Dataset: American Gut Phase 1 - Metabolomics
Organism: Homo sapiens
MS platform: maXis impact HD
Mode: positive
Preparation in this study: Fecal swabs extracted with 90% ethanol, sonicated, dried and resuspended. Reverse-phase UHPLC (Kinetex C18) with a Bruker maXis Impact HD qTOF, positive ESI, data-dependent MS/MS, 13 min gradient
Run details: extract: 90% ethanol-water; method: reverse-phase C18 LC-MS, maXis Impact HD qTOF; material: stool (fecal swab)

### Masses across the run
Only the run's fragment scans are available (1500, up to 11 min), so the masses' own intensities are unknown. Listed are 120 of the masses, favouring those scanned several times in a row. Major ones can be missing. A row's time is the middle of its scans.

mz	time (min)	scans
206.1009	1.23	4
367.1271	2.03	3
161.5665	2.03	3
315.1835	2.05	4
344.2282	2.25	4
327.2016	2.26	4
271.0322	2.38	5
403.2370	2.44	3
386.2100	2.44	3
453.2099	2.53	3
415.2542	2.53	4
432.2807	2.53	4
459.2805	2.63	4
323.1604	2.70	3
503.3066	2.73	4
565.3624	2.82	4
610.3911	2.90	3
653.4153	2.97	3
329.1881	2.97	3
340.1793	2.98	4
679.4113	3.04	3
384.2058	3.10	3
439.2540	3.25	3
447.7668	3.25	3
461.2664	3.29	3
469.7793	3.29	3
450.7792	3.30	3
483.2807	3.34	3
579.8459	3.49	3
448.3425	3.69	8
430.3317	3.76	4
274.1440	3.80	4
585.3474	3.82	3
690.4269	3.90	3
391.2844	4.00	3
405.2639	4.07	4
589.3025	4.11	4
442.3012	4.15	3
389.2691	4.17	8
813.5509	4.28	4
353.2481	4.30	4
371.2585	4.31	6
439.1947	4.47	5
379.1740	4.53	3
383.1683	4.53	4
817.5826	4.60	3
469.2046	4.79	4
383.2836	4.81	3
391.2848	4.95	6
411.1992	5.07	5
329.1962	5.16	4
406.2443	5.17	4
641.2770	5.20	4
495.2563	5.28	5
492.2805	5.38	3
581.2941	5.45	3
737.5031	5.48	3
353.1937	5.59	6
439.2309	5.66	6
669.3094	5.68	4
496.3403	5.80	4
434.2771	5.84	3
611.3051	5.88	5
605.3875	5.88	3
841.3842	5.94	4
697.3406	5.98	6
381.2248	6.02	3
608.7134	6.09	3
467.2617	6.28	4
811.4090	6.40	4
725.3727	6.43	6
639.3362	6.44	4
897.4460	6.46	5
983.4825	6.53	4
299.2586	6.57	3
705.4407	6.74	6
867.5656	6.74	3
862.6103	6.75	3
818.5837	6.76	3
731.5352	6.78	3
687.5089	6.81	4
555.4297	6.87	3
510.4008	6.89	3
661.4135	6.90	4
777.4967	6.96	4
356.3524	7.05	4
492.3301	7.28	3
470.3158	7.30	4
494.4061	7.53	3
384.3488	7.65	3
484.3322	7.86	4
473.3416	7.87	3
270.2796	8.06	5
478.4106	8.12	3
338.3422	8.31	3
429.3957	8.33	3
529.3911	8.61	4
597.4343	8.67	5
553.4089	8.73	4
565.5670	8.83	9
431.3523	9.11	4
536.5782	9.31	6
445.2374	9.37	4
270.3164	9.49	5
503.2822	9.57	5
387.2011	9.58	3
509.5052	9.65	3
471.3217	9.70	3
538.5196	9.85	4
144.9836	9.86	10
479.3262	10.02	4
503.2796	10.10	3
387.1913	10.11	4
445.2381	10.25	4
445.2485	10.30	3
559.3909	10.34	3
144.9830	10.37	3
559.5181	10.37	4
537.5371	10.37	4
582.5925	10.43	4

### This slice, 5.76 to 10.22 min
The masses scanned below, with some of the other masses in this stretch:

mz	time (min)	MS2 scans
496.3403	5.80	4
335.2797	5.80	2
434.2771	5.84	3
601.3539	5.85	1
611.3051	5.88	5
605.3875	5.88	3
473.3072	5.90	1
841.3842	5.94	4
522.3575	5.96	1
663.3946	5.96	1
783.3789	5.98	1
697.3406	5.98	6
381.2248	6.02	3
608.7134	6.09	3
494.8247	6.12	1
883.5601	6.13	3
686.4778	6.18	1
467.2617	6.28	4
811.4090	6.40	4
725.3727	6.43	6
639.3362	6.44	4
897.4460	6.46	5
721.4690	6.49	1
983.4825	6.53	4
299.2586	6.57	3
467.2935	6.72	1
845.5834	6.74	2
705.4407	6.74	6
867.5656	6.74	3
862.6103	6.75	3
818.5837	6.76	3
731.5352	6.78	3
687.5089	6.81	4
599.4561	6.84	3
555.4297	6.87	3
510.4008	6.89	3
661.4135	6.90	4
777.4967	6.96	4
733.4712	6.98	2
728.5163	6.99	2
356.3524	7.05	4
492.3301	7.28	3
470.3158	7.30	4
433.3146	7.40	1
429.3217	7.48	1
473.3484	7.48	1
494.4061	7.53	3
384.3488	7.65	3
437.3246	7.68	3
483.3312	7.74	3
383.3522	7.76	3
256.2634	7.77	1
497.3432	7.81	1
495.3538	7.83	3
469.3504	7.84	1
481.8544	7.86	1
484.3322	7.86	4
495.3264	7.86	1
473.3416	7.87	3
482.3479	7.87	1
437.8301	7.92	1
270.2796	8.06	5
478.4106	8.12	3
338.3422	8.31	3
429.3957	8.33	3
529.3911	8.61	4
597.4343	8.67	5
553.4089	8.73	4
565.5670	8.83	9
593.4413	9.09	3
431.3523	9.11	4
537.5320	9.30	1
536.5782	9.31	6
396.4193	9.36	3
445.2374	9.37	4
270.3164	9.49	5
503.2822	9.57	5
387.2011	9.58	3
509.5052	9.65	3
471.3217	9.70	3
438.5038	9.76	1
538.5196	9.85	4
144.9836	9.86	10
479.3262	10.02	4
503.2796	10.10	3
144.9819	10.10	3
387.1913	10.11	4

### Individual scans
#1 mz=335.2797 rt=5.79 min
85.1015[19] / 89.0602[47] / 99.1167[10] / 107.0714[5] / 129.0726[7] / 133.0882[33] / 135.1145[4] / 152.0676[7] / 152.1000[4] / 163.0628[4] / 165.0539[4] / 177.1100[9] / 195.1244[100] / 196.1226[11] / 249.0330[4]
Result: Tentative composition C18H39O5+. The call may need more than this one scan.

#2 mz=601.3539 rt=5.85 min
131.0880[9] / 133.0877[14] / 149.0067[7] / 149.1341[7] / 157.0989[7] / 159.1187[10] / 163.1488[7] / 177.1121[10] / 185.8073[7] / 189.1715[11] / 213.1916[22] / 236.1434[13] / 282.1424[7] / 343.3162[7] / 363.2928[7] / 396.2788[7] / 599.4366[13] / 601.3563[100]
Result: Small ions: 163.1488 C12H19+.

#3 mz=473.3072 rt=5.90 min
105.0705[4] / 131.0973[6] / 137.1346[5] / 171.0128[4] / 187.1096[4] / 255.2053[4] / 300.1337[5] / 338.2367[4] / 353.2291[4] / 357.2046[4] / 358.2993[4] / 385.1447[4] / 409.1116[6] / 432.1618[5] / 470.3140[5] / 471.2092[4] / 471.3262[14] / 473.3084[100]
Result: Small ions: 105.0705 C8H9+.

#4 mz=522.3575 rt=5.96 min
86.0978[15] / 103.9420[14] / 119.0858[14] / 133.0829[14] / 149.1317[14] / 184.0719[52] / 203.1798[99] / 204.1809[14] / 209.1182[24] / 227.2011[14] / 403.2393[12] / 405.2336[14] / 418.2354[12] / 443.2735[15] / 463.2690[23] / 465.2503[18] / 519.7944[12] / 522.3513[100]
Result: The ion is C26H53NO7P+. This scan alone may not settle the call.

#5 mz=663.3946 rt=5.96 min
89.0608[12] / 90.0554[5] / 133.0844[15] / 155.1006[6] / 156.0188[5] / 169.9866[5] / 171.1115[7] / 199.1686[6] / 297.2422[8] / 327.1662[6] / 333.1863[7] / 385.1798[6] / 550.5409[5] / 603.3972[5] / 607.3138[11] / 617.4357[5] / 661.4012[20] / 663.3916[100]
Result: Tentative composition C33H59O13+. This scan alone may not settle the call.

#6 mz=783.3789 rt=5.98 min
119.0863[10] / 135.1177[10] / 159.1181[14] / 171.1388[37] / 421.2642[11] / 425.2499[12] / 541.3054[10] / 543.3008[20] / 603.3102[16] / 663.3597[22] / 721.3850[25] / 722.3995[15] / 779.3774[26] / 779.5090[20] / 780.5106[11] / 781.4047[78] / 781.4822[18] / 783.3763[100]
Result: Small ions: 119.0863 C9H11+.

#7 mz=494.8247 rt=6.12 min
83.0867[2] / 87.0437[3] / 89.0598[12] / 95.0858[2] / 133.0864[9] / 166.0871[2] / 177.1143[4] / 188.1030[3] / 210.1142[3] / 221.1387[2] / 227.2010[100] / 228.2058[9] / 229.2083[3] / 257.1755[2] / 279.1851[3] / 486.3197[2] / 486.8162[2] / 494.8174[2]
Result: Small ions: 133.0864 C6H13O3+, 89.0598 C4H9O2+.

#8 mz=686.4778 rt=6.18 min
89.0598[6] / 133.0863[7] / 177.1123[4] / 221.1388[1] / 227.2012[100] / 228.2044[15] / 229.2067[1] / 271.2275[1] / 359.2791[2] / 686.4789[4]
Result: Small ions: 133.0863 C6H13O3+, 89.0598 C4H9O2+.

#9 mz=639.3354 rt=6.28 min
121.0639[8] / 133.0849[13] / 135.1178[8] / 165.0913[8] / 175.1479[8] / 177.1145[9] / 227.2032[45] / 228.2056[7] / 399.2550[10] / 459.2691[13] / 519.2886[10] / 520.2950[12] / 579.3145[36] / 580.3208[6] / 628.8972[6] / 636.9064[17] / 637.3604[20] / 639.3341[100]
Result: Tentative composition C31H52NaO12+. This scan alone may not settle the call.

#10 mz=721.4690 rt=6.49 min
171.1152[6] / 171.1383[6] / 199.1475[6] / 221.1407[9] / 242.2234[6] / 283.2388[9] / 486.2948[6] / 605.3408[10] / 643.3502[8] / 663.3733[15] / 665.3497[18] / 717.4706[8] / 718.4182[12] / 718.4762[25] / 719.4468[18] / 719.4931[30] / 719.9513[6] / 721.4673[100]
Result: Small ions: 171.1383 C10H19O2+.

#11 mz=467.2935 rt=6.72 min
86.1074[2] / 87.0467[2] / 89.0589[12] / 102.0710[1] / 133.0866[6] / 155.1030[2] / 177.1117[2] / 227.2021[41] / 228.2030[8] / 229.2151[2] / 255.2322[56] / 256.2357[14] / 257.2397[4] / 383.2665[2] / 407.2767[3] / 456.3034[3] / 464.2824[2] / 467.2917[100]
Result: Tentative composition C28H39N2O4+. This scan alone may not settle the call.

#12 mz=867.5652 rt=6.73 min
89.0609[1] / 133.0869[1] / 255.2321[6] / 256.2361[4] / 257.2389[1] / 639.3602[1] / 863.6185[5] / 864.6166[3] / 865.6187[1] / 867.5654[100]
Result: Tentative composition C42H84NaO16+. This ion alone may not settle the call.

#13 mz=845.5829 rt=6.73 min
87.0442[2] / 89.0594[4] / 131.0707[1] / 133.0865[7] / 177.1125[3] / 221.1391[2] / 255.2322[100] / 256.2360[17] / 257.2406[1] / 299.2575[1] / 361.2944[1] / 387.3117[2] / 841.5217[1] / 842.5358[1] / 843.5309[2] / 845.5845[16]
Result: Assigned ions: 255.2322 C16H31O2+, 133.0865 C6H13O3+. [M+H]+ of C42H84O16; a weak lead is CCCCCCCCCCCCCC(=O)OCCOCCOCCOCCOCCOCCOCCOCCOCCOCCOCCOCCOCCOCCO or something close to it.

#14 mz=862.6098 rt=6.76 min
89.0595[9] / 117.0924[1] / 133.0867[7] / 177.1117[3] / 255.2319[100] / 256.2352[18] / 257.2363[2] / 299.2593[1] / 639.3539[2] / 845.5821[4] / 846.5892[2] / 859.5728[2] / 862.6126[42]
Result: Appears at about the same time as scan 13, and the two masses fit one molecule, C42H84O16, as [M+H]+ there and [M+NH4]+ here. Fragment formulas: 255.2319 C16H31O2+, 89.0595 C4H9O2+. Likely CCCCCCCCCCCCCC(=O)OCCOCCOCCOCCOCCOCCOCCOCCOCCOCCOCCOCCOCCOCCO or a close isomer (C42H84O16, [M+NH4]+). Class: Fatty Acyls.

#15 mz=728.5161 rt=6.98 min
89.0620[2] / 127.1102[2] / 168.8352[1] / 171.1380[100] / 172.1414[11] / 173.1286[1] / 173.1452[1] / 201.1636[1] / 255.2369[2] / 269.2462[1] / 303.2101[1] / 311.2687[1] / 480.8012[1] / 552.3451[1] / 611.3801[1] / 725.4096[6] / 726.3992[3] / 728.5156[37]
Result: C36H74NO13+; most likely C36H70O13 as [M+NH4]+. No structure assigned. This ion alone may not settle the call.

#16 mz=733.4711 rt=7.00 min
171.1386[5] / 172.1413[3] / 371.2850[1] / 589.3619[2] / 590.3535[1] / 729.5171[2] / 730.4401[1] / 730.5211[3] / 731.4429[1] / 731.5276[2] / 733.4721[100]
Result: Appears at about the same time as scan 15, and the two masses fit one molecule, C36H70O13, as [M+NH4]+ there and [M+Na]+ here. That would make the ion C36H70NaO13+.

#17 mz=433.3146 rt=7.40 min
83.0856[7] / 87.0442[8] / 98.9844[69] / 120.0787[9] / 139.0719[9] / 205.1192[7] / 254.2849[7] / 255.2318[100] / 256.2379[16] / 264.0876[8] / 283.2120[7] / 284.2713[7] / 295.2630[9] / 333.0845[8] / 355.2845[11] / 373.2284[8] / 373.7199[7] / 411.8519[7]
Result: Small ions: 87.0442 C4H7O2+, 83.0856 C6H11+.

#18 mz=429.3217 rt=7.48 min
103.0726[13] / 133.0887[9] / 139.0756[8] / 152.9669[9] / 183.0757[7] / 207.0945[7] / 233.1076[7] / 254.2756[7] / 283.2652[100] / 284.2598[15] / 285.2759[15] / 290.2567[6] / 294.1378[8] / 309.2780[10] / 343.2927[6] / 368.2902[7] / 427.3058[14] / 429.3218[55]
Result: Tentative composition C24H45O6+. This scan alone may not settle the call.

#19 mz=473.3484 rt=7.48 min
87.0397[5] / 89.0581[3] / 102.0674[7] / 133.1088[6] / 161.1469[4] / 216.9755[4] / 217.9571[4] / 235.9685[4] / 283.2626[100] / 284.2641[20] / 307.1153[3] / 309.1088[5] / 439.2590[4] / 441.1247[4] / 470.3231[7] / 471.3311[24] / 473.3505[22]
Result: Tentative composition C26H49O7+. This ion alone may not settle the call.

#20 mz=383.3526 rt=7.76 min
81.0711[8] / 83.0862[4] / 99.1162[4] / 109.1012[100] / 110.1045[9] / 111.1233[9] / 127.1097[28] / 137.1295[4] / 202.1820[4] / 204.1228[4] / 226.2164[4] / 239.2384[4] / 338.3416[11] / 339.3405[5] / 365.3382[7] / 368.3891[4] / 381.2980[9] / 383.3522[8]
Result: The ion is C24H47O3+. This scan alone may not settle the call.

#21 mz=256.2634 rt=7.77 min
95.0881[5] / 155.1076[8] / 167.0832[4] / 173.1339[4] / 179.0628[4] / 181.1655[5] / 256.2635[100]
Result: Tentative composition C16H34NO+.

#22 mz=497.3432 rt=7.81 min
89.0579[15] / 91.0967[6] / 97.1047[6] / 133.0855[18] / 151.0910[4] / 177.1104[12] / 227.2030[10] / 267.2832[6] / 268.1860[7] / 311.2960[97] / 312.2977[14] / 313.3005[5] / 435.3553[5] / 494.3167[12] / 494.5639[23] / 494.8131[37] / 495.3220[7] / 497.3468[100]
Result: Tentative composition C26H50NaO7+. This ion alone may not settle the call.

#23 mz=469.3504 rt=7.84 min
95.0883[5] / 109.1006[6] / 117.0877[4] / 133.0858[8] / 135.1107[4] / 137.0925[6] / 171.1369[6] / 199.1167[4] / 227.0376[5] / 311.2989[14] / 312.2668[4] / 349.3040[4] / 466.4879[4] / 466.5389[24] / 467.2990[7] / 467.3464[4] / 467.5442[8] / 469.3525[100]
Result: Tentative composition C27H49O6+. This scan alone may not settle the call.

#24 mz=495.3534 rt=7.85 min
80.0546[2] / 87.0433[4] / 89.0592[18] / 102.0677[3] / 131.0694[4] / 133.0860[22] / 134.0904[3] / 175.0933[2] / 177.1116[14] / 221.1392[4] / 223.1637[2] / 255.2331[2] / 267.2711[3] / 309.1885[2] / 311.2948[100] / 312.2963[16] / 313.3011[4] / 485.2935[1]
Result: Tentative composition C24H52N2O6P+. This scan alone may not settle the call.

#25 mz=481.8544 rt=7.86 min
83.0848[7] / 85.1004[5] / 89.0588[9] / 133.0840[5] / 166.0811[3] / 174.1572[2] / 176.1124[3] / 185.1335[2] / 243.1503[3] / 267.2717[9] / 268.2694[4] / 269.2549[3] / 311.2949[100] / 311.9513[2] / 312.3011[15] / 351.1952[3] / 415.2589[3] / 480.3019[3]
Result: Small ions: 89.0588 C4H9O2+, 83.0848 C6H11+.

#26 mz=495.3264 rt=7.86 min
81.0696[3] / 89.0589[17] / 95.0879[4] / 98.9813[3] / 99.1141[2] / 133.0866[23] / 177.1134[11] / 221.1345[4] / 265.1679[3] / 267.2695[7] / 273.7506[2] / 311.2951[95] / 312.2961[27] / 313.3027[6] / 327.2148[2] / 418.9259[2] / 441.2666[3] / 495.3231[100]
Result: Small ions: 133.0866 C6H13O3+, 89.0589 C4H9O2+.

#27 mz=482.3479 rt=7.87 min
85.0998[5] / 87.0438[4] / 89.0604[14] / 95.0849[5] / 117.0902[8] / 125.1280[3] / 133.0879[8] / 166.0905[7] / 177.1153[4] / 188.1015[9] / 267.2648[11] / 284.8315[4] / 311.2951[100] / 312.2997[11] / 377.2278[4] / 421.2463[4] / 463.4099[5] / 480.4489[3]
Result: Formula candidates: C27H48NO6+, score 0.55. Top candidate: [M+H]+ of C27H47NO6. Assuming C27H48NO6+: assigned ions: 311.2951 C20H39O2+, 117.0902 C6H13O2+, 95.0849 C7H11+, 87.0438 C4H7O2+.

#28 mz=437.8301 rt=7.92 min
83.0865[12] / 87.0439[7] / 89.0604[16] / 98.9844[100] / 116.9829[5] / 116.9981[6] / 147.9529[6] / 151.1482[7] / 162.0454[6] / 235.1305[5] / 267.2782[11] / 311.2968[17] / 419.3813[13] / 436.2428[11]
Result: Small ions: 151.1482 C11H19+, 89.0604 C4H9O2+, 87.0439 C4H7O2+.

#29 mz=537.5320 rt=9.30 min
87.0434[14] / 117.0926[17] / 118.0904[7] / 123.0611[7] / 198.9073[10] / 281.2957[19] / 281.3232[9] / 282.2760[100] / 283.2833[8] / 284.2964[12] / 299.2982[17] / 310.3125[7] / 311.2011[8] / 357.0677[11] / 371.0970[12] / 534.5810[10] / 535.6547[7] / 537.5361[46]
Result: Tentative composition C34H69N2O2+. This scan alone may not settle the call.

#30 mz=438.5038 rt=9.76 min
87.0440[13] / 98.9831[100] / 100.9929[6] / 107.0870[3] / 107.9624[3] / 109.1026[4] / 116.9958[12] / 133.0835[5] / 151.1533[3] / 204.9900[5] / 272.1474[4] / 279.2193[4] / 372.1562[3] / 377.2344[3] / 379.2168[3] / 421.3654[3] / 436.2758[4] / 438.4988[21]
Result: Reads as inorganic or metal-containing ion.

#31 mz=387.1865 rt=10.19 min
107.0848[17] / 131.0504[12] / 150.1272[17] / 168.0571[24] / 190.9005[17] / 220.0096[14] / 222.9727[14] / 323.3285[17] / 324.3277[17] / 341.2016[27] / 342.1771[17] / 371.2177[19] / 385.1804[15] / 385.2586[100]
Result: Small ions: 150.1272 C10H16N+, 107.0848 C8H11+.

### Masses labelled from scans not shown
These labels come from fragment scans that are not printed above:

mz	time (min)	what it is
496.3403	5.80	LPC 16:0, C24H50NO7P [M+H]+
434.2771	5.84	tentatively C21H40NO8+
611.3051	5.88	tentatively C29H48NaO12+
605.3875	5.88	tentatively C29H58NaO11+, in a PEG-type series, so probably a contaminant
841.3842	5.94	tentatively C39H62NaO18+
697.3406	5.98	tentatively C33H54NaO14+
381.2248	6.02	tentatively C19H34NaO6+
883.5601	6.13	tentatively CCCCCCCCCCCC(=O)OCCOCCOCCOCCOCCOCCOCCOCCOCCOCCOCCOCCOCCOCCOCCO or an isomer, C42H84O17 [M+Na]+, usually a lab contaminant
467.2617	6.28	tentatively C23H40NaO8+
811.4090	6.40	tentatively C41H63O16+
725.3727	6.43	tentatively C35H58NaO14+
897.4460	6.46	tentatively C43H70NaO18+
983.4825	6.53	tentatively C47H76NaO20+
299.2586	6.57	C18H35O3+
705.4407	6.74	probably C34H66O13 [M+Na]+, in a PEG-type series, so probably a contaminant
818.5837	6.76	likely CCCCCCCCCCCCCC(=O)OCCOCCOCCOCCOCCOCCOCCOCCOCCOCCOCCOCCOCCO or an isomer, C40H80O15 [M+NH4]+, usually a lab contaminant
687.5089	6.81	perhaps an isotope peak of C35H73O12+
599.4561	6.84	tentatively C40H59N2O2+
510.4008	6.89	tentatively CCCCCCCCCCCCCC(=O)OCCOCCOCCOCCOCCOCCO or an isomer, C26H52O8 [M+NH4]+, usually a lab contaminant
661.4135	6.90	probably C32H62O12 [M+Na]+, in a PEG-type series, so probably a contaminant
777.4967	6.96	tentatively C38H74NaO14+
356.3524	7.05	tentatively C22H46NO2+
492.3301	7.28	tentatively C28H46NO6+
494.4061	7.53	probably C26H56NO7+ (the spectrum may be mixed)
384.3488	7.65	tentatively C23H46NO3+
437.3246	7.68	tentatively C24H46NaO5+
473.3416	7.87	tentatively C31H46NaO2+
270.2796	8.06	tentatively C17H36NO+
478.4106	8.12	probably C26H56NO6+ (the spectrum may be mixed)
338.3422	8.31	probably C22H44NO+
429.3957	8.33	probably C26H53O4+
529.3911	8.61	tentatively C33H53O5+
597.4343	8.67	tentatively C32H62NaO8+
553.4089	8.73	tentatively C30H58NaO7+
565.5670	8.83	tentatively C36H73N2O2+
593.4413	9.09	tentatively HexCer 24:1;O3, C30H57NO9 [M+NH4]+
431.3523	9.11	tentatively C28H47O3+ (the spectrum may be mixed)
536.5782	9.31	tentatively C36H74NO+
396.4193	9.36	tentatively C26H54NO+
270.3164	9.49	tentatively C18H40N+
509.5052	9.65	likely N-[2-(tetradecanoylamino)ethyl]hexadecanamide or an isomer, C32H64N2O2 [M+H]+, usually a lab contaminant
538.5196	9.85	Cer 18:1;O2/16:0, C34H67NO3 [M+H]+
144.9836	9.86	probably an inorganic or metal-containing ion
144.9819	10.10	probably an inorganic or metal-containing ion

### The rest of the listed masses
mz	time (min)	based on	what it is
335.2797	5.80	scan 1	tentatively C18H39O5+
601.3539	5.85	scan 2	unknown
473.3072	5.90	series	probably a PEG-type polymer or detergent, one of a series with steps of C2H4O
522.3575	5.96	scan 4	probably C26H53NO7P+
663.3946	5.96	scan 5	tentatively C33H59O13+
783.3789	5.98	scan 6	unknown
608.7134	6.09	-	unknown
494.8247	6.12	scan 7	unknown
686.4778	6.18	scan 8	unknown
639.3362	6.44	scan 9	tentatively C31H52NaO12+
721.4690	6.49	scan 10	unknown
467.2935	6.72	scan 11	tentatively C28H39N2O4+
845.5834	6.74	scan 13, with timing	probably [M+H]+ of the molecule that gives 862.6103 (C42H84O16), usually a lab contaminant
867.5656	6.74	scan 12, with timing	probably [M+Na]+ of the molecule that gives 862.6103 (C42H84O16), usually a lab contaminant
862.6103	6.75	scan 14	likely CCCCCCCCCCCCCC(=O)OCCOCCOCCOCCOCCOCCOCCOCCOCCOCCOCCOCCOCCOCCO or an isomer, C42H84O16 [M+NH4]+, usually a lab contaminant
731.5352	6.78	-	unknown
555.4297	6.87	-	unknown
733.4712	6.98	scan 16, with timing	probably [M+Na]+ of the molecule that gives 728.5163 (C36H70O13)
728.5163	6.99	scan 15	probably C36H70O13 [M+NH4]+
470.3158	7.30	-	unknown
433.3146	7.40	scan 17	unknown
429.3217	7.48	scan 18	tentatively C24H45O6+
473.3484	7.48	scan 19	tentatively C26H49O7+
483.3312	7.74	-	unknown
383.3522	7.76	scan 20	probably C24H47O3+
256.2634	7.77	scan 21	tentatively C16H34NO+
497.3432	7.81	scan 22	tentatively C26H50NaO7+
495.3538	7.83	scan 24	tentatively C24H52N2O6P+
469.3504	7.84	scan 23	tentatively C27H49O6+
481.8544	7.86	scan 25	unknown
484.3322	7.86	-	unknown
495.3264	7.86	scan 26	unknown
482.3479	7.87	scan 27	unknown
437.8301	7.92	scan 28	unknown
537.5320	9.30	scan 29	tentatively C34H69N2O2+
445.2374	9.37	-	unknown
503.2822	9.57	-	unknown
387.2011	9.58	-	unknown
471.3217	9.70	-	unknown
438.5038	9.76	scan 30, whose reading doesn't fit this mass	unknown
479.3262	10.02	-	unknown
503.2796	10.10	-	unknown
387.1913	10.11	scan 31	unknown

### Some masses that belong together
- At 6.75 min, 3 masses probably come from one molecule, likely CCCCCCCCCCCCCC(=O)OCCOCCOCCOCCOCCOCCOCCOCCOCCOCCOCCOCCOCCOCCO or an isomer (C42H84O16), usually a lab contaminant: 862.6103 [M+NH4]+, 845.5834 [M+H]+ and 867.5656 [M+Na]+.
- At 6.99 min, 2 masses probably come from one molecule, C36H70O13: 728.5163 [M+NH4]+ and 733.4712 [M+Na]+.